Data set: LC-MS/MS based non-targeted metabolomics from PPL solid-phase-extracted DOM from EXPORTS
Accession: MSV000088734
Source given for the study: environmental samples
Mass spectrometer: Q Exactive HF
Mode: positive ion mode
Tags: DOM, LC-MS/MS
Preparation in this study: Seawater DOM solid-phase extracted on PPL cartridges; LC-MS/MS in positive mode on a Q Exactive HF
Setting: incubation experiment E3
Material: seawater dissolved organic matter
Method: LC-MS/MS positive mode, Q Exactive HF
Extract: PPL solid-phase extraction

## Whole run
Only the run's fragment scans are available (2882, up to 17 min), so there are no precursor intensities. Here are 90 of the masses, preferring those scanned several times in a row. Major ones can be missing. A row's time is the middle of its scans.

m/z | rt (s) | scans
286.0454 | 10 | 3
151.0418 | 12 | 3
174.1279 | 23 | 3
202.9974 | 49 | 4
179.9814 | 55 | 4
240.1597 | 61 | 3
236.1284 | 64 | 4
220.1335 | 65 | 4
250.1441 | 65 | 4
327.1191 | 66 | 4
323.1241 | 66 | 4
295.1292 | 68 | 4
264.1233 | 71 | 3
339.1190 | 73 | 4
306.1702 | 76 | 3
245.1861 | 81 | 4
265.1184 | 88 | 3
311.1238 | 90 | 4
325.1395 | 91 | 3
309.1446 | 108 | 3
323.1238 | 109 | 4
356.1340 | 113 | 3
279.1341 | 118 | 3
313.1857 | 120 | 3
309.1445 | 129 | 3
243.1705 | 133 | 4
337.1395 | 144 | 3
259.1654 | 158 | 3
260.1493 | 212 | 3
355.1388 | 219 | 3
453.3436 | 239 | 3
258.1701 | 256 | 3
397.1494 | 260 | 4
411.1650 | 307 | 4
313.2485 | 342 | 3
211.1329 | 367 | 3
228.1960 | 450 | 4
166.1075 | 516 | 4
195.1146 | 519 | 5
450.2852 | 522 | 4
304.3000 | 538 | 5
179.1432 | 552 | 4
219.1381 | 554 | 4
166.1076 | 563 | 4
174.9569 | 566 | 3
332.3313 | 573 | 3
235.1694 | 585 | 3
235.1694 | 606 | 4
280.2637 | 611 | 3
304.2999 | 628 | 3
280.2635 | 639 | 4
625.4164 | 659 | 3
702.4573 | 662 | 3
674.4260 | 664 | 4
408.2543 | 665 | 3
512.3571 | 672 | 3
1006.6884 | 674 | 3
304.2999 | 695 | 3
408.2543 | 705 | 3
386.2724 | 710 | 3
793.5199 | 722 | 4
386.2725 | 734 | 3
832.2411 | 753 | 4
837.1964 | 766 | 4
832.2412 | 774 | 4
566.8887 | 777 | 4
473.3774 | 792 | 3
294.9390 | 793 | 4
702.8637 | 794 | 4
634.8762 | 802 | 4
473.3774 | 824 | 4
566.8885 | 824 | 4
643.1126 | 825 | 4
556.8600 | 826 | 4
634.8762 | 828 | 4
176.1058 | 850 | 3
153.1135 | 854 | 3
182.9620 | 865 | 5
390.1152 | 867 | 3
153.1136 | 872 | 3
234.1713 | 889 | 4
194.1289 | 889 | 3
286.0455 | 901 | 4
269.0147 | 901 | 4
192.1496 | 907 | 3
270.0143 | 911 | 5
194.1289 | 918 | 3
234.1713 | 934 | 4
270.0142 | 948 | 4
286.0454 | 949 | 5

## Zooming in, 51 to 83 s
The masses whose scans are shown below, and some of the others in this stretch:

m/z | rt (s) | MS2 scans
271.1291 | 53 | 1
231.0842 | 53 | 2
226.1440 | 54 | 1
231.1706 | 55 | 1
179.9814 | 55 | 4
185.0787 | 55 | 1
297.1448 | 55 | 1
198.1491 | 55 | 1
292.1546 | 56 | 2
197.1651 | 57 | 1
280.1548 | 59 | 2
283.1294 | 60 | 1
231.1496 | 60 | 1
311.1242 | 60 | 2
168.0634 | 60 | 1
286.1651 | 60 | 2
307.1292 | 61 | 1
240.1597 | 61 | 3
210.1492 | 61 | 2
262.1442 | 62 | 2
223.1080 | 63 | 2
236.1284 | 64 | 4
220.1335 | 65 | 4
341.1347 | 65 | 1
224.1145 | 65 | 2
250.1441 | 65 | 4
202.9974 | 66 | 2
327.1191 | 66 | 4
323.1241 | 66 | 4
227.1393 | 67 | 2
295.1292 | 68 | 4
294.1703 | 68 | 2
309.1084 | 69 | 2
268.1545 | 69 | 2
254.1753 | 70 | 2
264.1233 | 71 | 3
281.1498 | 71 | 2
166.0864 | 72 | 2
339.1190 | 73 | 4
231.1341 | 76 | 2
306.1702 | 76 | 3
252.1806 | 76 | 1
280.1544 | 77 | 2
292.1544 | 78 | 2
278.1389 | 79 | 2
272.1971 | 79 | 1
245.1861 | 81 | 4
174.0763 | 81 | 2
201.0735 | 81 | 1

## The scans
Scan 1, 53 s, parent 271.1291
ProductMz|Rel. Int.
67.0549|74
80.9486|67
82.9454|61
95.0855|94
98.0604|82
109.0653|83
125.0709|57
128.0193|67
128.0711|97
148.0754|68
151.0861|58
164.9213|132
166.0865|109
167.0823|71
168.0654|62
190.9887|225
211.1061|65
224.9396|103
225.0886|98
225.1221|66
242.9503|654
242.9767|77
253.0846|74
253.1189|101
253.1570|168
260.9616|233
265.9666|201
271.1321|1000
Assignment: Neutral losses: H2O to 253.1189, C2H6O to 225.0886. Small ions: 167.0823 C8H11N2O2+, 128.0711 C6H10NO2+, 125.0709 C6H9N2O+, 109.0653 C7H9O+, 98.0604 C5H8NO+, 95.0855 C7H11+, 67.0549 C5H7+. No formula scored well. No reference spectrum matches.

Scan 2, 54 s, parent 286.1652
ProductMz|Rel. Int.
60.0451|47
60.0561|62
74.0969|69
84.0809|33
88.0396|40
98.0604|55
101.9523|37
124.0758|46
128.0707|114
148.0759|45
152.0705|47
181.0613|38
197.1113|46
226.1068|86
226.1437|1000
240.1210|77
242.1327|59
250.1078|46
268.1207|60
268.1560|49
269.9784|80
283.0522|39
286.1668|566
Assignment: Composition C14H24NO5+; not identified further. Confidence 0.99.
Peak assignments: 60.0451: C2H6NO+ | 74.0969: C4H12N+ | 98.0604: C5H8NO+ | 124.0758: C7H10NO+ | 128.0707: C6H10NO2+ | 148.0759: C9H10NO+ | 152.0705: C8H10NO2+ | 226.1437: C12H20NO3+ | 268.1560: C14H22NO4+ | 286.1668: precursor

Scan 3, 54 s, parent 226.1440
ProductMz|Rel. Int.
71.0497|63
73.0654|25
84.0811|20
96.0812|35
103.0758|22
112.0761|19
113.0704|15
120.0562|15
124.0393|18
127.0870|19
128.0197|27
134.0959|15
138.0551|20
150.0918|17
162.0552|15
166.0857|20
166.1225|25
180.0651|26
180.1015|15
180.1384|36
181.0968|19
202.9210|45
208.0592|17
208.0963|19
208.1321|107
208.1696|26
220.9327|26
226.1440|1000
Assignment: Ion C12H20NO3+, likely [M+H]+ of C12H19NO3; structure open.

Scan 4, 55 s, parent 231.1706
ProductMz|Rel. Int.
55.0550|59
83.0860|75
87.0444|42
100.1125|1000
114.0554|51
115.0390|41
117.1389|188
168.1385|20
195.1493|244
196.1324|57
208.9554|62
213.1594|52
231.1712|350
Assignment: [M+H]+ of C11H22N2O3, probably 5-(6-aminohexylamino)-5-oxopentanoic acid, NCCCCCCNC(=O)CCCC(=O)O. Confidence 0.71.
Peak assignments: 55.0550: C4H7+ | 83.0860: C6H11+ | 87.0444: C4H7O2+ (piece *CCCC(=O)O) | 100.1125: C6H14N+ (piece *CCCCCCN) | 114.0554: C5H8NO2+ | 115.0390: C5H7O3+ (piece *C(=O)CCCC(=O)O) | 117.1389: C6H17N2+ (piece *NCCCCCCN) | 195.1493: C11H19N2O+ | 231.1712: precursor
Chance of each structure for C11H22N2O3 [M+H]+: 5-(6-aminohexylamino)-5-oxopentanoic acid, NCCCCCCNC(=O)CCCC(=O)O, p=71% | none of these, p=29%

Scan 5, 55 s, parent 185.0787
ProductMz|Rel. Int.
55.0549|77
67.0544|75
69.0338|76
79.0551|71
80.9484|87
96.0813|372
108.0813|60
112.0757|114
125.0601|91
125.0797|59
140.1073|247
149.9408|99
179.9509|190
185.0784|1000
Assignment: Small ions: 112.0757 C6H10NO+, 108.0813 C7H10N+. No formula scored well. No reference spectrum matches.

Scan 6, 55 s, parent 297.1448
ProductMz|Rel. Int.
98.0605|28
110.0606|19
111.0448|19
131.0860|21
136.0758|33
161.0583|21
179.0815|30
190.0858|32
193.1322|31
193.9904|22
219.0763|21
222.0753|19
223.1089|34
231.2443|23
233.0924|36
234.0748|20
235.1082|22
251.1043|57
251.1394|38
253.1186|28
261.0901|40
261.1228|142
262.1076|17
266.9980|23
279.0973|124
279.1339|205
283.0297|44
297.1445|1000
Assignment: Ion formula probably C14H21N2O5+. A better scan would help confirm this.

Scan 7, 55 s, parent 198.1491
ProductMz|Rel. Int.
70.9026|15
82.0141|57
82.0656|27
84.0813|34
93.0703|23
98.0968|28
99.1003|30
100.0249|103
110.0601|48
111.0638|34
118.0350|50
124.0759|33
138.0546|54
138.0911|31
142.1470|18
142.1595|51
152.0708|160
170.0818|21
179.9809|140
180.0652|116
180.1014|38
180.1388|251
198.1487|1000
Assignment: Ion formula probably C11H20NO2+. May be an in-source fragment.

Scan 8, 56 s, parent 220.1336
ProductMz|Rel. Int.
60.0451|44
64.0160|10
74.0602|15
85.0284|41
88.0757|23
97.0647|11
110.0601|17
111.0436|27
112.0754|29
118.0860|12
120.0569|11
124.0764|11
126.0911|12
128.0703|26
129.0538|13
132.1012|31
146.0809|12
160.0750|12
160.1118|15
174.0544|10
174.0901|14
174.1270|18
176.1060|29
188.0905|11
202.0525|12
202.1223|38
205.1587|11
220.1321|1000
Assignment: Neutral losses: C2H4O2 to 160.1118. Small ions: 124.0764 C7H10NO+, 110.0601 C6H8NO+, 88.0757 C4H10NO+, 85.0284 C4H5O2+, 74.0602 C3H8NO+. No formula scored well. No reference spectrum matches.

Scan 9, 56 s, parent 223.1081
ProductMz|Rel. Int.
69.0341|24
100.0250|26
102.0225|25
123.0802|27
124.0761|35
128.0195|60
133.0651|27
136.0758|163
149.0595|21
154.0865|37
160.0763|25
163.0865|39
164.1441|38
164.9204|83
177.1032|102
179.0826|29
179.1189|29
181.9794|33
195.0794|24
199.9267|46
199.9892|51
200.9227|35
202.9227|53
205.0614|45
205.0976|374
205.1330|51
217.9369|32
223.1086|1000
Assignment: Ion formula probably C11H15N2O3+. Confidence 0.81.
Peak assignments: 69.0341: C4H5O+ | 123.0802: C8H11O+ | 124.0761: C7H10NO+ | 133.0651: C9H9O+ | 136.0758: C8H10NO+ | 149.0595: C9H9O2+ | 154.0865: C8H12NO2+ | 160.0763: C10H10NO+ | 163.0865: C9H11N2O+ | 177.1032: C10H13N2O+ | 179.0826: C9H11N2O2+ | 179.1189: C10H15N2O+ | 205.0976: C11H13N2O2+ | 223.1086: precursor

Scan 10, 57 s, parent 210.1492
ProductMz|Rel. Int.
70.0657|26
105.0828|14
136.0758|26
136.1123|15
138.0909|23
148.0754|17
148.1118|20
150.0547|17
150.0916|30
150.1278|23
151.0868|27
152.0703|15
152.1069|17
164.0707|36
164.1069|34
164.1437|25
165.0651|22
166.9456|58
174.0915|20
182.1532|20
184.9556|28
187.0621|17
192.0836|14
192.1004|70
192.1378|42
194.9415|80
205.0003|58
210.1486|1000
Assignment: Composition C12H20NO2+; not identified further. A better scan would help confirm this.

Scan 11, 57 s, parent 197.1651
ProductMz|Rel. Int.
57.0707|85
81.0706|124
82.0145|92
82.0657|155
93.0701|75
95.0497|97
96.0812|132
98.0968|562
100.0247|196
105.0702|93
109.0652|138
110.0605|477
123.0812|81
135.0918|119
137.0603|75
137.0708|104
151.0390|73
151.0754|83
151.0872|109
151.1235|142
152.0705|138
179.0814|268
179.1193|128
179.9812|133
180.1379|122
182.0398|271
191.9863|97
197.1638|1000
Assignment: Neutral losses: C2H6O to 151.1235. Small ions: 151.1235 C9H15N2+, 123.0812 C8H11O+, 110.0605 C6H8NO+, 109.0652 C7H9O+, 98.0968 C6H12N+, 96.0812 C6H10N+, 95.0497 C6H7O+, 93.0701 C7H9+, 82.0657 C5H8N+, 81.0706 C6H9+. No formula scored well. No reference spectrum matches.

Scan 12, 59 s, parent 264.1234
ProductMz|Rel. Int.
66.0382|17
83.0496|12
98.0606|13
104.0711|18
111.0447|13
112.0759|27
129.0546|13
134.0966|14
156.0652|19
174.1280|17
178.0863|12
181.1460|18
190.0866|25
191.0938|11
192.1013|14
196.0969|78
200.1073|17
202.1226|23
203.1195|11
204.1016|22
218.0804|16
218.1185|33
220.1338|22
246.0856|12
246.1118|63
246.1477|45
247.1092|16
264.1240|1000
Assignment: Ion formula probably C14H18NO4+. Confidence 0.87.
Peak assignments: 83.0496: C5H7O+ | 98.0606: C5H8NO+ | 104.0711: C4H10NO2+ | 111.0447: C6H7O2+ | 112.0759: C6H10NO+ | 129.0546: C6H9O3+ | 134.0966: C9H12N+ | 156.0652: C7H10NO3+ | 174.1280: C12H16N+ | 178.0863: C10H12NO2+ | 190.0866: C11H12NO2+ | 191.0938: C11H13NO2+• | 196.0969: C10H14NO3+ | 200.1073: C13H14NO+ | 202.1226: C13H16NO+ | 218.1185: C13H16NO2+ | 220.1338: C13H18NO2+ | 264.1240: precursor

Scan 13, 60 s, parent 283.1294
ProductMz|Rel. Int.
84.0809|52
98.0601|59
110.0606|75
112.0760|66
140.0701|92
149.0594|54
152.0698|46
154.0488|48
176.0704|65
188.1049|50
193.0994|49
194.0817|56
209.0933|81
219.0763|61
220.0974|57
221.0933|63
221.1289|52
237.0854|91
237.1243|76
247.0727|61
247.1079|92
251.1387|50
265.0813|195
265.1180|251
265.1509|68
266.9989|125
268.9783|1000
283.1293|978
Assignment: Ion formula probably C13H19N2O5+. This ion alone may not settle the call.

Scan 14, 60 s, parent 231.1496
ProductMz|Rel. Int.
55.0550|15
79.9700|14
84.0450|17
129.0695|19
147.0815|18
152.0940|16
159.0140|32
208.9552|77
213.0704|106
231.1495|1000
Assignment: Ion formula probably C14H19N2O+. May be an in-source fragment.

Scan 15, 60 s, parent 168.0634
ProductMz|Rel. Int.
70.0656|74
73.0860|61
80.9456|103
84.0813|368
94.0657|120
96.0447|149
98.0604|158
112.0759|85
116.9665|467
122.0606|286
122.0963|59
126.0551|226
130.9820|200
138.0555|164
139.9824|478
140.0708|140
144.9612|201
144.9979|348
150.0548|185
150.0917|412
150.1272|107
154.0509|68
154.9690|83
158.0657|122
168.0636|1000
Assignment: Small ions: 126.0551 C6H8NO2+, 112.0759 C6H10NO+, 98.0604 C5H8NO+, 96.0447 C5H6NO+, 84.0813 C5H10N+, 70.0656 C4H8N+. No formula scored well. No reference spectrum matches.

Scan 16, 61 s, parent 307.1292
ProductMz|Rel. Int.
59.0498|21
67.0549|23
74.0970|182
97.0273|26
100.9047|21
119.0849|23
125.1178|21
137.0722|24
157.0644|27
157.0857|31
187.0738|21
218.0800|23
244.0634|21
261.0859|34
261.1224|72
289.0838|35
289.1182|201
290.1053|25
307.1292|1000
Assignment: Ion formula probably C15H19N2O5+.

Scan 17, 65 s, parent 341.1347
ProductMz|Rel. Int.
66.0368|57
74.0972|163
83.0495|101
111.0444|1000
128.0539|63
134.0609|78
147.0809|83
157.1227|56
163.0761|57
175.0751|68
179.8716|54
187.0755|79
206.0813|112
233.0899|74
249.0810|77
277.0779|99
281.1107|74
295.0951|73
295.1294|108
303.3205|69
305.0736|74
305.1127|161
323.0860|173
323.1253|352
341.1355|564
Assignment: Composition C15H21N2O7+; not identified further. This ion alone may not settle the call. Confidence 0.91.
Peak assignments: 74.0972: C4H12N+ | 83.0495: C5H7O+ | 111.0444: C6H7O2+ | 134.0609: C8H8NO+ | 147.0809: C10H11O+ | 157.1227: C9H17O2+ | 163.0761: C10H11O2+ | 175.0751: C11H11O2+ | 187.0755: C12H11O2+ | 206.0813: C11H12NO3+ | 295.1294: C14H19N2O5+ | 323.1253: C15H19N2O6+ | 341.1355: precursor

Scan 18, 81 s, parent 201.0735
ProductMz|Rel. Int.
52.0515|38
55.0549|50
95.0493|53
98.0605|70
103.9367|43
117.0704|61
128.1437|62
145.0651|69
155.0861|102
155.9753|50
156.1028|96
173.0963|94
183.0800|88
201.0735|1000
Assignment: Ion formula probably C7H14NaO5+. The call may need more than this one scan.

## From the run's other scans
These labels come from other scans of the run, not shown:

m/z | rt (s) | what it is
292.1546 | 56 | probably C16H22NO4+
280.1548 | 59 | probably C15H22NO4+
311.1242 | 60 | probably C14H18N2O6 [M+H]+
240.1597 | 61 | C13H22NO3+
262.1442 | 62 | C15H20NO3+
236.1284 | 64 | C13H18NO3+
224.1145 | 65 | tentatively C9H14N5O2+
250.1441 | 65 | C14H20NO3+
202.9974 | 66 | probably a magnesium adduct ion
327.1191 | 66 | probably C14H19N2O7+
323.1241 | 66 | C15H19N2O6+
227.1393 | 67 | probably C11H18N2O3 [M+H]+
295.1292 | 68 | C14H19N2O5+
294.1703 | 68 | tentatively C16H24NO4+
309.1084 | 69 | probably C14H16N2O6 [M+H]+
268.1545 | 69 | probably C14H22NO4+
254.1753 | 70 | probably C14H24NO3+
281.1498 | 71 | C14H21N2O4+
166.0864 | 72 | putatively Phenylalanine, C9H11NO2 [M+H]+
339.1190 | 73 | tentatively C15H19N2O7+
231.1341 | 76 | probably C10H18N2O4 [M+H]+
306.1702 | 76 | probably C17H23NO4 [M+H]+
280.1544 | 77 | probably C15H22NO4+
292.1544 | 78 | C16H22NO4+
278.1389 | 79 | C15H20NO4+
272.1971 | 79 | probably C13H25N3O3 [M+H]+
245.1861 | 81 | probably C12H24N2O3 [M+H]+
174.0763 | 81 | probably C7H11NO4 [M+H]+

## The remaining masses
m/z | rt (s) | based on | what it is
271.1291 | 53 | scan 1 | unknown
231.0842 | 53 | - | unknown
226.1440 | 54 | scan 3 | probably C12H19NO3 [M+H]+
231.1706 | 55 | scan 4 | likely 5-(6-aminohexylamino)-5-oxopentanoic acid, C11H22N2O3 [M+H]+
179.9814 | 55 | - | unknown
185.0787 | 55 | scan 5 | unknown
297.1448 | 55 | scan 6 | tentatively C14H21N2O5+
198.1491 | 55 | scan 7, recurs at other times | tentatively C11H20NO2+ (perhaps background, or a peak's tail)
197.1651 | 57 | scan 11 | unknown
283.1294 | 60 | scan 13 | tentatively C13H19N2O5+
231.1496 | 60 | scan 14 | tentatively C14H19N2O+
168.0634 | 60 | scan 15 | unknown
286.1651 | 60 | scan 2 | C14H24NO5+
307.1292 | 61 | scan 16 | tentatively C15H19N2O5+
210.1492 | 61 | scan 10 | probably C12H20NO2+
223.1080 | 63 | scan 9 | tentatively C11H15N2O3+
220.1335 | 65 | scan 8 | unknown
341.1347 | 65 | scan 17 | probably C15H21N2O7+
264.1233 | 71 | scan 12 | tentatively C14H18NO4+
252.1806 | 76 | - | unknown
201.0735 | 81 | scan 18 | tentatively C7H14NaO5+